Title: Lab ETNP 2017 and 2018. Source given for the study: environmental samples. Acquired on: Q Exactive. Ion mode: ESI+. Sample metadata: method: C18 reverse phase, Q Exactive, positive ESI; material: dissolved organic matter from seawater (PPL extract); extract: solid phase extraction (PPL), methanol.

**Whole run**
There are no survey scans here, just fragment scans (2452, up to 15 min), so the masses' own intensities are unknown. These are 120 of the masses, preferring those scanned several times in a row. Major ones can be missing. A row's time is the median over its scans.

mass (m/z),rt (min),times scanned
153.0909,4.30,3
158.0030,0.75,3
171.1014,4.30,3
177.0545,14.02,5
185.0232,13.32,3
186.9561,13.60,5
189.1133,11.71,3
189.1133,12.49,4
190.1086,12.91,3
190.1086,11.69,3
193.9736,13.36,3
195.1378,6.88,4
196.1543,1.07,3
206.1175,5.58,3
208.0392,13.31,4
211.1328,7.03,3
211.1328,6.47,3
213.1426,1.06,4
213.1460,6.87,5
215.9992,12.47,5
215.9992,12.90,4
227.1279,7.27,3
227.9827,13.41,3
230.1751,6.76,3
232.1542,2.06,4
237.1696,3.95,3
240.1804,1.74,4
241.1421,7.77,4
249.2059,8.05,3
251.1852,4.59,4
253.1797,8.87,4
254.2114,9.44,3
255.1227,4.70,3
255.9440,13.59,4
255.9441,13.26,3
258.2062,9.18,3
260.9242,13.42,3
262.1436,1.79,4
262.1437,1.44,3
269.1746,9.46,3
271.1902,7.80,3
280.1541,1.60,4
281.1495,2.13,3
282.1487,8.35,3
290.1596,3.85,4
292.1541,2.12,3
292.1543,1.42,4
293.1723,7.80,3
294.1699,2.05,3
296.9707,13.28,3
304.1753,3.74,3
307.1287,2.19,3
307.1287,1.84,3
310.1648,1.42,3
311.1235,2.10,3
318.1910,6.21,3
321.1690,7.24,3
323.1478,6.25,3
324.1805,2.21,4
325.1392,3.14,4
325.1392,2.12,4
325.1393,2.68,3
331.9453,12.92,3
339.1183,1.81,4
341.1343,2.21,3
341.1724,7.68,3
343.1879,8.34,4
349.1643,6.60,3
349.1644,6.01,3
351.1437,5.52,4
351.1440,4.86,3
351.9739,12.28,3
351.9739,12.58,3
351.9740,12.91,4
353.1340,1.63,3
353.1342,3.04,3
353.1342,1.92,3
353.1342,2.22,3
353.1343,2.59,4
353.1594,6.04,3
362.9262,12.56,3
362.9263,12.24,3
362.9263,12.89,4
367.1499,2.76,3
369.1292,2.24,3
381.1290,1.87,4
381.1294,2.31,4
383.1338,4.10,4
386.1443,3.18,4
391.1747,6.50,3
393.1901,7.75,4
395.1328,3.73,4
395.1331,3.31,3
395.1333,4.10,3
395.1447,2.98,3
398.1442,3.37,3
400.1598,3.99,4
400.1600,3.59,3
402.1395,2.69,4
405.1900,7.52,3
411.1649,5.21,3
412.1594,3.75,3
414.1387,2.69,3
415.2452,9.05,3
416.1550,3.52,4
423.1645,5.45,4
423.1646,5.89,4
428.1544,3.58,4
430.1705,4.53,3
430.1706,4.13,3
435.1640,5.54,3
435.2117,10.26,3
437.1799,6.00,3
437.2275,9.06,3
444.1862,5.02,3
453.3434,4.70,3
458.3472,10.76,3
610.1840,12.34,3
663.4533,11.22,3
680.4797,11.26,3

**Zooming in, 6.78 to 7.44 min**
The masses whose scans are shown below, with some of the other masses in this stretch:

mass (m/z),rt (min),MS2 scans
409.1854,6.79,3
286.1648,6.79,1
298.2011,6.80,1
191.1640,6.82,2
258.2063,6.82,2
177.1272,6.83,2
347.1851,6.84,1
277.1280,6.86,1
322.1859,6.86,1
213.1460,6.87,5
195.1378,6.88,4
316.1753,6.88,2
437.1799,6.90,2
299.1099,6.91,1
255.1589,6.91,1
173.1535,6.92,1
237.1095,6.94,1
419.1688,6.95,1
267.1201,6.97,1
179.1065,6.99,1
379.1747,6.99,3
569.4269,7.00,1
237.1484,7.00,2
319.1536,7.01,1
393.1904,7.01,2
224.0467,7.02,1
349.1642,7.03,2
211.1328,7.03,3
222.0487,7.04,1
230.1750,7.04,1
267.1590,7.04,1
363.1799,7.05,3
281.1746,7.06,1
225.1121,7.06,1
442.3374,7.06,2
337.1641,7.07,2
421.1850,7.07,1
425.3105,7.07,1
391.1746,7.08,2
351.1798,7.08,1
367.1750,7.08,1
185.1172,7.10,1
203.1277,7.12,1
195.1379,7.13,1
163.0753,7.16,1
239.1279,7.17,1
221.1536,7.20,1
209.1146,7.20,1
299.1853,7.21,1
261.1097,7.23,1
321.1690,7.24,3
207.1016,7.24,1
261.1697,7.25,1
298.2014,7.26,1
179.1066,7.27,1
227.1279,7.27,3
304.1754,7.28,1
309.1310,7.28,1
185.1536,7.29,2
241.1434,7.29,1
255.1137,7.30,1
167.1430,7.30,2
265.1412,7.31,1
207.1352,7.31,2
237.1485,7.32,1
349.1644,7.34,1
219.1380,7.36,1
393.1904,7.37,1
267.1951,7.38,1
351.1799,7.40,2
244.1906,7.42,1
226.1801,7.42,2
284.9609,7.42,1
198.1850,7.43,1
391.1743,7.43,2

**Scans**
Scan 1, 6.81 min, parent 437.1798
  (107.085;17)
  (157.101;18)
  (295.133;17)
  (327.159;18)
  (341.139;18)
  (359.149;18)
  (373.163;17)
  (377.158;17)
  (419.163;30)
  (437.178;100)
C22H29O9+; most likely C22H28O9 as [M+H]+. No structure assigned. A better scan would help confirm this. Confidence 0.83.
Assigned peaks:
107.085 C8H11+
157.101 C12H13+
295.133 C19H19O3+
327.159 C20H23O4+
341.139 C20H21O5+
359.149 C20H23O6+ (C2H6O3 lost)
373.163 C21H25O6+ (CH2O2 + H2O lost)
437.178 C22H29O9+ precursor

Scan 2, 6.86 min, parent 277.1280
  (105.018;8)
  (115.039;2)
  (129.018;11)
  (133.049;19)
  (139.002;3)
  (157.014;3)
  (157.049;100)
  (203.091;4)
C12H20O7, seen as [M+H]+. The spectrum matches Triethyl citrate, O=C(CC(O)(CC(=O)OCC)C(=O)OCC)OCC (MSI level 2). Class: Organic acids and derivatives / Carboxylic acids and derivatives.
Assigned peaks:
105.018 C3H5O4+
115.039 C5H7O3+
129.018 C5H5O4+
133.049 C5H9O4+
157.049 C7H9O4+
203.091 C9H15O5+ (C3H6O2 lost)

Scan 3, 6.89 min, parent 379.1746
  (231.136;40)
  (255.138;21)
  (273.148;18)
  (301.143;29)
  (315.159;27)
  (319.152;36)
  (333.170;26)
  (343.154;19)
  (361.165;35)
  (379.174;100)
C20H27O7+; most likely C20H26O7 as [M+H]+. No structure assigned. Confidence 0.84.
Assigned peaks:
255.138 C17H19O2+
273.148 C17H21O3+
301.143 C18H21O4+ (C2H6O3 lost)
315.159 C19H23O4+ (CH2O2 + H2O lost)
333.170 C19H25O5+ (CH2O2 lost)
343.154 C20H23O5+ (2 H2O lost)
361.165 C20H25O6+ (H2O lost)
379.174 C20H27O7+ precursor

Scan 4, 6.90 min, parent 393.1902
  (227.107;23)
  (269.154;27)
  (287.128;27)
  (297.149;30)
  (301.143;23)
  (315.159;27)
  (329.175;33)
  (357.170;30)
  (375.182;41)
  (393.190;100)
C21H29O7+; most likely C21H28O7 as [M+H]+. No structure assigned. Confidence 0.84.
Assigned peaks:
227.107 C15H15O2+
269.154 C18H21O2+
287.128 C17H19O4+
297.149 C19H21O3+
301.143 C18H21O4+ (C3H8O3 lost)
315.159 C19H23O4+ (C2H6O3 lost)
329.175 C20H25O4+ (CH2O2 + H2O lost)
357.170 C21H25O5+ (2 H2O lost)
393.190 C21H29O7+ precursor

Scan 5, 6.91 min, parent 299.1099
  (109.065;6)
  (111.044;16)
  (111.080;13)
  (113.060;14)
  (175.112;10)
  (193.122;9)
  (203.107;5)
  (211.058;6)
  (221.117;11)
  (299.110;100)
Comes out with scan 2, and together they fit one molecule, C12H20O7, as [M+H]+ there and [M+Na]+ here. [M+Na]+ of C12H20O7, probably Triethyl citrate, CCOC(=O)CC(O)(CC(=O)OCC)C(=O)OCC. Another ion of the same compound would help confirm this. Confidence 0.72.
Assigned peaks:
109.065 C7H9O+
111.044 C6H7O2+
111.080 C7H11O+
113.060 C6H9O2+
211.058 C8H12NaO5+ (C4H8O2 lost)
299.110 C12H20NaO7+ precursor

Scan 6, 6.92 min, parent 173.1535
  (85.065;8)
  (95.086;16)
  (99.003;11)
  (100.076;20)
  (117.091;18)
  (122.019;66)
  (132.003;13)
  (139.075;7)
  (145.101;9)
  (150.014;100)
C10H21O2+; most likely C10H20O2 as [M+H]+. No structure assigned. Some main peaks are unassigned, so the spectrum may be mixed.

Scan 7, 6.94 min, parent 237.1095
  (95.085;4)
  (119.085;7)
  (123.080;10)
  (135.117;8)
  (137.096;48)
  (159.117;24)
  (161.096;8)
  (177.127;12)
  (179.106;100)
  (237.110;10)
Tentative composition C11H18NaO4+. Confidence 0.59.
Assigned peaks:
119.085 C9H11+
123.080 C8H11O+
135.117 C10H15+
137.096 C9H13O+
161.096 C11H13O+
179.106 C11H15O2+
237.110 C11H18NaO4+ precursor

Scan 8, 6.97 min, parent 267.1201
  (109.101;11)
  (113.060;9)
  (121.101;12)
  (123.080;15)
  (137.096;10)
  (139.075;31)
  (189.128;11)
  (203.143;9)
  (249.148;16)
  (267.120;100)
The ion is C12H20NaO5+. Another ion of the same compound would help confirm this. Confidence 0.98.
Assigned peaks:
109.101 C8H13+
113.060 C6H9O2+
121.101 C9H13+
123.080 C8H11O+
137.096 C9H13O+
139.075 C8H11O2+
267.120 C12H20NaO5+ precursor

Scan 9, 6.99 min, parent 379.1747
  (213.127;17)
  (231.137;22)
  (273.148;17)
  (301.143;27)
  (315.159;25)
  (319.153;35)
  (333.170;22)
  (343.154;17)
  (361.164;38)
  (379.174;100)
C20H27O7+; most likely C20H26O7 as [M+H]+. No structure assigned. Confidence 0.89.
Assigned peaks:
213.127 C15H17O+
273.148 C17H21O3+
301.143 C18H21O4+ (C2H6O3 lost)
315.159 C19H23O4+ (CH2O2 + H2O lost)
333.170 C19H25O5+ (CH2O2 lost)
343.154 C20H23O5+ (2 H2O lost)
361.164 C20H25O6+ (H2O lost)
379.174 C20H27O7+ precursor

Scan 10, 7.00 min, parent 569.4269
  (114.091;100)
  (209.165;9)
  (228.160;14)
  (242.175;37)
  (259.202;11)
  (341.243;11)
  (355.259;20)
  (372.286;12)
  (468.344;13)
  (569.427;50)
C30H57N4O6+; most likely C30H56N4O6 as [M+H]+. No structure assigned. Confidence 0.99. Likely class: Fatty Acyls.
Assigned peaks:
114.091 C6H12NO+
209.165 C12H21N2O+
228.160 C12H22NO3+
242.175 C13H24NO3+
259.202 C13H27N2O3+
341.243 C18H33N2O4+
355.259 C19H35N2O4+
372.286 C19H38N3O4+
569.427 C30H57N4O6+ precursor
Possible structures for C30H56N4O6 [M+H]+ (probability):
0.14 CCCCC(=O)NCCCCCC(=O)NCCCCCC(=O)NCCCCCC(=O)NCCCCCC(=O)OC (in silico)
0.86 something else

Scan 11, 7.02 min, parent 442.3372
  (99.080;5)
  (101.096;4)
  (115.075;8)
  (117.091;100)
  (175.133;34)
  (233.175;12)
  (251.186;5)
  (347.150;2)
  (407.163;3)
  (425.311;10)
[M+NH4]+ of C21H44O8, probably PPG (7), CC(O)COC(C)COC(C)COC(C)COC(C)COC(C)COC(C)CO. Confidence 0.75. Likely class: Organooxygen compounds.
Assigned peaks:
99.080 C6H11O+
115.075 C6H11O2+
117.091 C6H13O2+
175.133 C9H19O3+
233.175 C12H25O4+
251.186 C12H27O5+
425.311 C21H45O8+ (NH3 lost)
Possible structures for C21H44O8 [M+NH4]+ (probability):
0.75 PPG (7), CC(O)COC(C)COC(C)COC(C)COC(C)COC(C)COC(C)CO
0.04 CC(O)COCC(C)OCC(C)OCC(C)OCC(C)OCC(C)OCC(C)O
0.21 something else

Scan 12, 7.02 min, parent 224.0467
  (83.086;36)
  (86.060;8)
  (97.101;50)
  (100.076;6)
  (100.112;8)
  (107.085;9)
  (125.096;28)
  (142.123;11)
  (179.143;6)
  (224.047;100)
By mass alone: 107.085 C8H11+, 86.060 C4H8NO+. Formula: undetermined. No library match.

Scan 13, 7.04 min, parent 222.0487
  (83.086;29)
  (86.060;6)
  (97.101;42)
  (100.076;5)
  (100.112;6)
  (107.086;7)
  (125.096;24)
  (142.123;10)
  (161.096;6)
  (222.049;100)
C8H17BrNO+; most likely C8H16BrNO as [M+H]+. No structure assigned. Confidence 0.92. Likely class: Fatty Acyls.
Assigned peaks:
83.086 C6H11+
86.060 C4H8NO+
97.101 C7H13+
100.076 C5H10NO+
100.112 C6H14N+
107.086 C8H11+
142.123 C8H16NO+ (HBr lost)
222.049 C8H17BrNO+ precursor
Possible structures for C8H16BrNO [M+H]+ (probability):
0.50 8-bromooctanamide, NC(=O)CCCCCCCBr
0.50 something else

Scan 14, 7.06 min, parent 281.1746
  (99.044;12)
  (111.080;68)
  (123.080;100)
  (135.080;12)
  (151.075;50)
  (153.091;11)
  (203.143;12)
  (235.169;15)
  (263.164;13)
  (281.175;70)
The ion is C16H25O4+. Confidence 1.00.
Assigned peaks:
99.044 C5H7O2+
111.080 C7H11O+
123.080 C8H11O+
135.080 C9H11O+
151.075 C9H11O2+
153.091 C9H13O2+
203.143 C14H19O+ (C2H6O3 lost)
235.169 C15H23O2+ (CH2O2 lost)
263.164 C16H23O3+ (H2O lost)
281.175 C16H25O4+ precursor

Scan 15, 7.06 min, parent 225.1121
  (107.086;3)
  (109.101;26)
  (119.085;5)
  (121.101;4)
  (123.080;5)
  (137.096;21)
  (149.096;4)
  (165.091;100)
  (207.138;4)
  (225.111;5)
The ion is C12H17O4+. Confidence 1.00.
Assigned peaks:
109.101 C8H13+
119.085 C9H11+
121.101 C9H13+
123.080 C8H11O+
137.096 C9H13O+ (C3H4O3 lost)
149.096 C10H13O+ (C2H4O3 lost)
165.091 C10H13O2+ (C2H4O2 lost)
225.111 C12H17O4+ precursor

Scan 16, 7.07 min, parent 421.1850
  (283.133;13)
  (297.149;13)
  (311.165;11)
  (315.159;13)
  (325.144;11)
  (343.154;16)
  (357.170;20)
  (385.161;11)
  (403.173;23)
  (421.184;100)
C22H29O8+; most likely C22H28O8 as [M+H]+. No structure assigned. Confidence 0.86.
Assigned peaks:
283.133 C18H19O3+
297.149 C19H21O3+
311.165 C20H23O3+
315.159 C19H23O4+
325.144 C20H21O4+
343.154 C20H23O5+ (C2H6O3 lost)
357.170 C21H25O5+ (CH2O2 + H2O lost)
421.184 C22H29O8+ precursor

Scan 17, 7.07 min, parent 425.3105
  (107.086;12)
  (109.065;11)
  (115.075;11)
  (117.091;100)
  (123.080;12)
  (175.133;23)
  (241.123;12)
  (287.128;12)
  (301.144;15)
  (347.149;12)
Appears at about the same time as scan 11, and the two masses fit one molecule, C21H44O8, as [M+NH4]+ there and [M+H]+ here. Tentatively PPG (7), CC(O)COC(C)COC(C)COC(C)COC(C)COC(C)COC(C)CO (C21H44O8, [M+H]+). Confidence 0.68. Likely class: Organooxygen compounds.
Assigned peaks:
107.086 C8H11+
109.065 C7H9O+
115.075 C6H11O2+
117.091 C6H13O2+
123.080 C8H11O+
175.133 C9H19O3+
Possible structures for C21H44O8 [M+H]+ (probability):
0.68 PPG (7), CC(O)COC(C)COC(C)COC(C)COC(C)COC(C)COC(C)CO
0.05 CC(O)COCC(C)OCC(C)OCC(C)OCC(C)OCC(C)OCC(C)O
0.27 something else

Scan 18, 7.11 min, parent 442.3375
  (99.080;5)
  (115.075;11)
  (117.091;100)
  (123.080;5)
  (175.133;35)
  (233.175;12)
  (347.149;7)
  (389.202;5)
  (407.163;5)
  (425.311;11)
[M+NH4]+ of C21H44O8, probably PPG (7), CC(O)COC(C)COC(C)COC(C)COC(C)COC(C)COC(C)CO. Confidence 0.71. Likely class: Organooxygen compounds.
Assigned peaks:
99.080 C6H11O+
115.075 C6H11O2+
117.091 C6H13O2+
123.080 C8H11O+
175.133 C9H19O3+
233.175 C12H25O4+
425.311 C21H45O8+ (NH3 lost)
Possible structures for C21H44O8 [M+NH4]+ (probability):
0.71 PPG (7), CC(O)COC(C)COC(C)COC(C)COC(C)COC(C)COC(C)CO
0.04 CC(O)COCC(C)OCC(C)OCC(C)OCC(C)OCC(C)OCC(C)O
0.25 something else

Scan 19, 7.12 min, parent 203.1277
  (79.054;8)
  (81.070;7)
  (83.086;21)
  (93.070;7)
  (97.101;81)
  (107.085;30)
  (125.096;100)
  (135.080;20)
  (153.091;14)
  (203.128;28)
Tentatively COC(=O)CCCCCCCC(=O)O or a related isomer (C10H18O4, [M+H]+). Confidence 0.52.
Assigned peaks:
79.054 C6H7+
81.070 C6H9+
83.086 C6H11+
93.070 C7H9+
97.101 C7H13+
107.085 C8H11+
125.096 C8H13O+ (C2H6O3 lost)
135.080 C9H11O+
153.091 C9H13O2+
203.128 C10H19O4+ precursor
Possible structures for C10H18O4 [M+H]+ (probability):
0.39 COC(=O)CCCCCCCC(=O)O
0.09 Sebacic acid, O=C(O)CCCCCCCCC(=O)O
0.52 something else

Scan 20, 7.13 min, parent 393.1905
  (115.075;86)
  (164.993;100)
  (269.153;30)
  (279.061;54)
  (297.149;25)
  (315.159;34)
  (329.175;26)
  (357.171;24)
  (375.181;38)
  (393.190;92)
C21H29O7+; most likely C21H28O7 as [M+H]+. No structure assigned. Confidence 0.82.
Assigned peaks:
115.075 C6H11O2+
269.153 C18H21O2+
297.149 C19H21O3+
315.159 C19H23O4+ (C2H6O3 lost)
329.175 C20H25O4+ (CH2O2 + H2O lost)
375.181 C21H27O6+ (H2O lost)
393.190 C21H29O7+ precursor

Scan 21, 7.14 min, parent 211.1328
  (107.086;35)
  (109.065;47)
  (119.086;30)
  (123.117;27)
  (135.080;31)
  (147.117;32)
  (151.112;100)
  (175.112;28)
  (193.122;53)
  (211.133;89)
C12H19O3+; most likely C12H18O3 as [M+H]+. No structure assigned. Confidence 0.84.
Assigned peaks:
107.086 C8H11+
109.065 C7H9O+
119.086 C9H11+ (C3H8O3 lost)
123.117 C9H15+ (C3H4O3 lost)
135.080 C9H11O+ (C3H8O2 lost)
147.117 C11H15+ (CH2O2 + H2O lost)
151.112 C10H15O+ (C2H4O2 lost)
175.112 C12H15O+ (2 H2O lost)
193.122 C12H17O2+ (H2O lost)
211.133 C12H19O3+ precursor

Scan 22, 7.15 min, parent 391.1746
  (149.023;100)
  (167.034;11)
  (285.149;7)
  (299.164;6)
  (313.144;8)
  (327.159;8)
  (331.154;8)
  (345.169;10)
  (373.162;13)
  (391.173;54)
C21H27O7+; most likely C21H26O7 as [M+H]+. No structure assigned. Confidence 0.80.
Assigned peaks:
149.023 C8H5O3+
167.034 C8H7O4+
285.149 C18H21O3+
299.164 C19H23O3+ (C2H4O4 lost)
313.144 C19H21O4+ (C2H6O3 lost)
327.159 C20H23O4+ (CH2O2 + H2O lost)
331.154 C19H23O5+ (C2H4O2 lost)
345.169 C20H25O5+ (CH2O2 lost)
391.173 C21H27O7+ precursor

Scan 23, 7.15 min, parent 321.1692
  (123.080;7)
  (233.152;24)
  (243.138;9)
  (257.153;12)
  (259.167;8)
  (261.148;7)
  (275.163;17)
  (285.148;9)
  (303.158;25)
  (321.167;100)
Neutral losses: H2O to 303.158, 2 H2O to 285.148, CH2O2 to 275.163, CH2O2 + H2O to 257.153. By mass alone: 123.080 C8H11O+. Formula: undetermined. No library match.

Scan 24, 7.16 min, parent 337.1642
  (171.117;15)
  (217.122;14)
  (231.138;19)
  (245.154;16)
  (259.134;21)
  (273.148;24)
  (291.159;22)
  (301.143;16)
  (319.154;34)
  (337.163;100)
C18H25O6+; most likely C18H24O6 as [M+H]+. No structure assigned. Confidence 0.90.
Assigned peaks:
171.117 C13H15+
217.122 C14H17O2+
231.138 C15H19O2+
245.154 C16H21O2+ (C2H4O4 lost)
273.148 C17H21O3+ (CH2O2 + H2O lost)
291.159 C17H23O4+ (CH2O2 lost)
301.143 C18H21O4+ (2 H2O lost)
319.154 C18H23O5+ (H2O lost)
337.163 C18H25O6+ precursor

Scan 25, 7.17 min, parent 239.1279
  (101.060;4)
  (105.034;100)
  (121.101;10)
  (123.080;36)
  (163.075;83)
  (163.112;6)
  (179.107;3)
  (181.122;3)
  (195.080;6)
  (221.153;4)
C13H19O4+; most likely C13H18O4 as [M+H]+. No structure assigned. Confidence 0.95. Likely class: Benzene and substituted derivatives.
Assigned peaks:
105.034 C7H5O+
121.101 C9H13+
123.080 C8H11O+
163.075 C10H11O2+ (C3H8O2 lost)
163.112 C11H15O+ (C2H4O3 lost)

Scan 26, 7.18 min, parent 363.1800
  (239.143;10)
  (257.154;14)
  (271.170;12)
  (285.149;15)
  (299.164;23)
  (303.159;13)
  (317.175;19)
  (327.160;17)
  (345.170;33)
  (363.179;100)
C20H27O6+; most likely C20H26O6 as [M+H]+. No structure assigned. Confidence 0.92.
Assigned peaks:
239.143 C17H19O+
257.154 C17H21O2+
271.170 C18H23O2+ (C2H4O4 lost)
285.149 C18H21O3+ (C2H6O3 lost)
299.164 C19H23O3+ (CH2O2 + H2O lost)
303.159 C18H23O4+ (C2H4O2 lost)
317.175 C19H25O4+ (CH2O2 lost)
327.160 C20H23O4+ (2 H2O lost)
345.170 C20H25O5+ (H2O lost)
363.179 C20H27O6+ precursor

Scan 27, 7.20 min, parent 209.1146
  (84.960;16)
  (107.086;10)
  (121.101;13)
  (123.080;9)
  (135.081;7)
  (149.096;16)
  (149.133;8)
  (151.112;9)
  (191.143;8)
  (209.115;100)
Tentative composition C10H18NaO3+. A better scan would help confirm this. Confidence 0.87.
Assigned peaks:
107.086 C8H11+
121.101 C9H13+
123.080 C8H11O+
135.081 C9H11O+
149.096 C10H13O+
151.112 C10H15O+
209.115 C10H18NaO3+ precursor

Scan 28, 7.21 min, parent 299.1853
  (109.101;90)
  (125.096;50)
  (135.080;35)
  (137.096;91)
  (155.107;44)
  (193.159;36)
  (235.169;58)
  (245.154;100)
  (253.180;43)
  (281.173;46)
The ion is C16H27O5+. Confidence 0.99.
Assigned peaks:
109.101 C8H13+
125.096 C8H13O+
135.080 C9H11O+
137.096 C9H13O+
155.107 C9H15O2+
193.159 C13H21O+
235.169 C15H23O2+ (CH2O2 + H2O lost)
245.154 C16H21O2+ (3 H2O lost)
253.180 C15H25O3+ (CH2O2 lost)

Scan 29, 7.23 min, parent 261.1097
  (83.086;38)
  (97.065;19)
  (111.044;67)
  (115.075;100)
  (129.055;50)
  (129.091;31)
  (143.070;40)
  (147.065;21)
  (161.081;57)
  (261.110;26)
C13H18NaO4+; most likely C13H18O4 as [M+Na]+. No structure assigned. Confidence 0.86.
Assigned peaks:
83.086 C6H11+
97.065 C6H9O+
111.044 C6H7O2+
115.075 C6H11O2+
129.055 C6H9O3+
129.091 C7H13O2+
143.070 C7H11O3+
147.065 C6H11O4+
161.081 C7H13O4+
261.110 C13H18NaO4+ precursor

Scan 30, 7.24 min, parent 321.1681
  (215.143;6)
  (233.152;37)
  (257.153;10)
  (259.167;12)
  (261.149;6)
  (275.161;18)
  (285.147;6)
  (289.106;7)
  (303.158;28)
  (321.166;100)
C16H26NaO5+; most likely C16H26O5 as [M+Na]+. No structure assigned. Confidence 0.92.
Assigned peaks:
215.143 C15H19O+
233.152 C13H22NaO2+ (C3H4O3 lost)
259.167 C15H24NaO2+ (CH2O3 lost)
261.149 C16H21O3+
275.161 C15H24NaO3+ (CH2O2 lost)
321.166 C16H26NaO5+ precursor
Possible structures for C16H26O5 [M+Na]+ (probability):
0.13 CC1CCC2(C)C(C)C(O)OC3OC4(C)CCC1C32OO4
0.07 CC1CCC2C(C)C(O)OC3OC4(C)CCC1C32COO4
0.03 CC1CCC2C(C)C(O)OC3OC4(C)CCCC1C32OO4
0.77 something else

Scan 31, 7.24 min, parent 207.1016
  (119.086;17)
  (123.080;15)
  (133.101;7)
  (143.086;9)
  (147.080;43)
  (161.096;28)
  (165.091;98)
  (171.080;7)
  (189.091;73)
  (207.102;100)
C12H15O3+; most likely C12H14O3 as [M+H]+. No structure assigned. Confidence 0.98.
Assigned peaks:
119.086 C9H11+ (C3H4O3 lost)
123.080 C8H11O+ (C4H4O2 lost)
133.101 C10H13+ (C2H2O3 lost)
143.086 C11H11+ (CH2O2 + H2O lost)
147.080 C10H11O+ (C2H4O2 lost)
161.096 C11H13O+ (CH2O2 lost)
165.091 C10H13O2+ (C2H2O lost)
171.080 C12H11O+ (2 H2O lost)
189.091 C12H13O2+ (H2O lost)
207.102 C12H15O3+ precursor

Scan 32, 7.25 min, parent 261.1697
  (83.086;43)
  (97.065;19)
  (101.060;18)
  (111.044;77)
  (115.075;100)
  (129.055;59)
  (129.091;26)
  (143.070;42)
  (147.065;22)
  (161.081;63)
C13H25O5+; most likely C13H24O5 as [M+H]+. No structure assigned. Confidence 0.99.
Assigned peaks:
83.086 C6H11+
97.065 C6H9O+
101.060 C5H9O2+
111.044 C6H7O2+
115.075 C6H11O2+
129.055 C6H9O3+
129.091 C7H13O2+
143.070 C7H11O3+
147.065 C6H11O4+
161.081 C7H13O4+
Possible structures for C13H24O5 [M+H]+ (probability):
0.10 6-O-(6-hydroxyhexyl) 1-O-methyl hexanedioate, COC(=O)CCCCC(=O)OCCCCCCO
0.90 something else

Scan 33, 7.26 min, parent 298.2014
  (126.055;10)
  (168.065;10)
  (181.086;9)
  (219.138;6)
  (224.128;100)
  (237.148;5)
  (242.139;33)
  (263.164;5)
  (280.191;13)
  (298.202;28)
C16H28NO4+; most likely C16H27NO4 as [M+H]+. No structure assigned. Confidence 0.83.
Assigned peaks:
126.055 C6H8NO2+
168.065 C8H10NO3+
181.086 C10H13O3+
219.138 C14H19O2+
224.128 C12H18NO3+ (C4H10O lost)
237.148 C14H21O3+ (C2H7NO lost)
242.139 C12H20NO4+ (C4H8 lost)
263.164 C16H23O3+ (H2O + NH3 lost)
280.191 C16H26NO3+ (H2O lost)
298.202 C16H28NO4+ precursor

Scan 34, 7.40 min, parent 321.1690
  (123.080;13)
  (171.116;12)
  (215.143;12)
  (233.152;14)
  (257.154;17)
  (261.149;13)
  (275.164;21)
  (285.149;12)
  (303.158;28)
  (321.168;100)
C18H25O5+; most likely C18H24O5 as [M+H]+. No structure assigned. Confidence 0.91.
Assigned peaks:
123.080 C8H11O+
171.116 C13H15+
215.143 C15H19O+
257.154 C17H21O2+ (CH2O2 + H2O lost)
261.149 C16H21O3+ (C2H4O2 lost)
275.164 C17H23O3+ (CH2O2 lost)
285.149 C18H21O3+ (2 H2O lost)
303.158 C18H23O4+ (H2O lost)
321.168 C18H25O5+ precursor

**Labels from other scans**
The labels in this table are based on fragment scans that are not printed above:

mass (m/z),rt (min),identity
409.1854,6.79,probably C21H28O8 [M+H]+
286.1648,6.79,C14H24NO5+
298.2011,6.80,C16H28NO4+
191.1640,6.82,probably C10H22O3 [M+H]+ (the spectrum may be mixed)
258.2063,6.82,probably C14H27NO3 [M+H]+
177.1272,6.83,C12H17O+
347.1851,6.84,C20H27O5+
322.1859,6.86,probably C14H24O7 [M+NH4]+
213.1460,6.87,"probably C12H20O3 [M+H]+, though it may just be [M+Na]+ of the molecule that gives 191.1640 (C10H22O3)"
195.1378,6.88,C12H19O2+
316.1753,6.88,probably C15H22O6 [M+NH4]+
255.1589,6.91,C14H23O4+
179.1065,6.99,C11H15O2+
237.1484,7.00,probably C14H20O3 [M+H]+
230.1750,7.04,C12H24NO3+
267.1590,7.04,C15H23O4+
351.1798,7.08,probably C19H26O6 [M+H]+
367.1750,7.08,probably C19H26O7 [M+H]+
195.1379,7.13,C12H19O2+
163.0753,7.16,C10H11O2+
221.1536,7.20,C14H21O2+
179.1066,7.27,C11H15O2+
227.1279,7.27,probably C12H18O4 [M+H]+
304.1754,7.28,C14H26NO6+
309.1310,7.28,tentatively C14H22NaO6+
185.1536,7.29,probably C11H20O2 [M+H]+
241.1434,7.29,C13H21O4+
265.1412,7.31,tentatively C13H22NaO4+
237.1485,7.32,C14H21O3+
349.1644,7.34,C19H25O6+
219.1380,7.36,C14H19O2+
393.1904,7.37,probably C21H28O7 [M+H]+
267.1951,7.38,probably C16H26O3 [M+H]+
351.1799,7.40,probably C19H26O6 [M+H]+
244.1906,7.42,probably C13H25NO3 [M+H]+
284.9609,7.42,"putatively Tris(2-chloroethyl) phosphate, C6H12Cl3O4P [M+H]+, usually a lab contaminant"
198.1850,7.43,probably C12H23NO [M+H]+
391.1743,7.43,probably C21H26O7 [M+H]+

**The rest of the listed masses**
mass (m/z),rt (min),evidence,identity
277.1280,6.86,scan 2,"putatively Triethyl citrate, C12H20O7 [M+H]+, usually a lab contaminant"
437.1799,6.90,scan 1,probably C22H28O9 [M+H]+
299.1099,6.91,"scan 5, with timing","probably [M+Na]+ of the molecule that gives 277.1280 (putatively Triethyl citrate), usually a lab contaminant"
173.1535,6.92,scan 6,probably C10H20O2 [M+H]+ (the spectrum may be mixed)
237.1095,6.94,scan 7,tentatively C11H18NaO4+
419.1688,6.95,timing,probably [M+H-H2O]+ of the molecule that gives 437.1799 (C22H28O9)
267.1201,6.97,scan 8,probably C12H20NaO5+
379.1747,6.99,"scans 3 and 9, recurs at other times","probably C20H26O7 [M+H]+ (perhaps background, or a peak's tail)"
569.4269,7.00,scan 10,probably C30H56N4O6 [M+H]+
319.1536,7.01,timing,probably [M+H-H2O]+ of the molecule that gives 337.1641 (C18H24O6)
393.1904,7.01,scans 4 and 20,probably C21H28O7 [M+H]+
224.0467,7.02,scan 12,unassigned
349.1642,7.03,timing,probably [M+H-H2O]+ of the molecule that gives 367.1750 (C19H26O7)
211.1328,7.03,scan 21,probably C12H18O3 [M+H]+
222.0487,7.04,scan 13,probably C8H16BrNO [M+H]+
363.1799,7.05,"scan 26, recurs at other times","probably C20H26O6 [M+H]+ (perhaps background, or a peak's tail)"
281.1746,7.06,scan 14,C16H25O4+
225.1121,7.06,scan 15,C12H17O4+
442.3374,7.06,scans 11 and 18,"likely PPG (7), C21H44O8 [M+NH4]+, usually a lab contaminant"
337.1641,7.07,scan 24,probably C18H24O6 [M+H]+
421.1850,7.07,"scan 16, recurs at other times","probably C22H28O8 [M+H]+ (perhaps background, or a peak's tail)"
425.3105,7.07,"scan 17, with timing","probably [M+H]+ of the molecule that gives 442.3374 (likely PPG (7)), usually a lab contaminant"
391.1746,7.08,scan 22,probably C21H26O7 [M+H]+
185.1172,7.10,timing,probably [M+H-H2O]+ of the molecule that gives 203.1277 (tentatively COC(=O)CCCCCCCC(=O)O or an isomer)
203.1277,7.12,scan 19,"tentatively COC(=O)CCCCCCCC(=O)O or an isomer, C10H18O4 [M+H]+"
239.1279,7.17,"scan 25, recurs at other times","probably C13H18O4 [M+H]+ (perhaps background, or a peak's tail)"
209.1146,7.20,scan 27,tentatively C10H18NaO3+
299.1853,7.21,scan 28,C16H27O5+
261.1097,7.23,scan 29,probably C13H18O4 [M+Na]+
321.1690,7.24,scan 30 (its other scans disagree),probably C16H26O5 [M+Na]+
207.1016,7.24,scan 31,probably C12H14O3 [M+H]+
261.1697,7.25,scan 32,probably C13H24O5 [M+H]+
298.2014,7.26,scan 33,probably C16H27NO4 [M+H]+
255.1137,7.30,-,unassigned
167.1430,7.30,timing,probably [M+H-H2O]+ of the molecule that gives 185.1536 (C11H20O2)
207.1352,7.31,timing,probably [M+Na]+ of the molecule that gives 185.1536 (C11H20O2)
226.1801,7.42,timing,probably [M+H-H2O]+ of the molecule that gives 244.1906 (C13H25NO3)

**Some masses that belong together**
- At 6.86 min, 2 masses probably come from one molecule, putatively Triethyl citrate (C12H20O7), usually a lab contaminant: 277.1280 [M+H]+ and 299.1099 [M+Na]+.
- At 6.90 min, 2 masses probably come from one molecule, C22H28O9: 437.1799 [M+H]+ and 419.1688 [M+H-H2O]+.
- At 7.06 min, 2 masses probably come from one molecule, likely PPG (7) (C21H44O8), usually a lab contaminant: 442.3374 [M+NH4]+ and 425.3105 [M+H]+.
- At 7.07 min, 2 masses probably come from one molecule, C18H24O6: 337.1641 [M+H]+ and 319.1536 [M+H-H2O]+.
- At 7.08 min, 2 masses probably come from one molecule, C19H26O7: 367.1750 [M+H]+ and 349.1642 [M+H-H2O]+.
- At 7.12 min, 2 masses probably come from one molecule, tentatively COC(=O)CCCCCCCC(=O)O or an isomer (C10H18O4): 203.1277 [M+H]+ and 185.1172 [M+H-H2O]+.
- At 7.29 min, 3 masses probably come from one molecule, C11H20O2: 185.1536 [M+H]+, 207.1352 [M+Na]+ and 167.1430 [M+H-H2O]+.
- At 7.42 min, 2 masses probably come from one molecule, C13H25NO3: 244.1906 [M+H]+ and 226.1801 [M+H-H2O]+.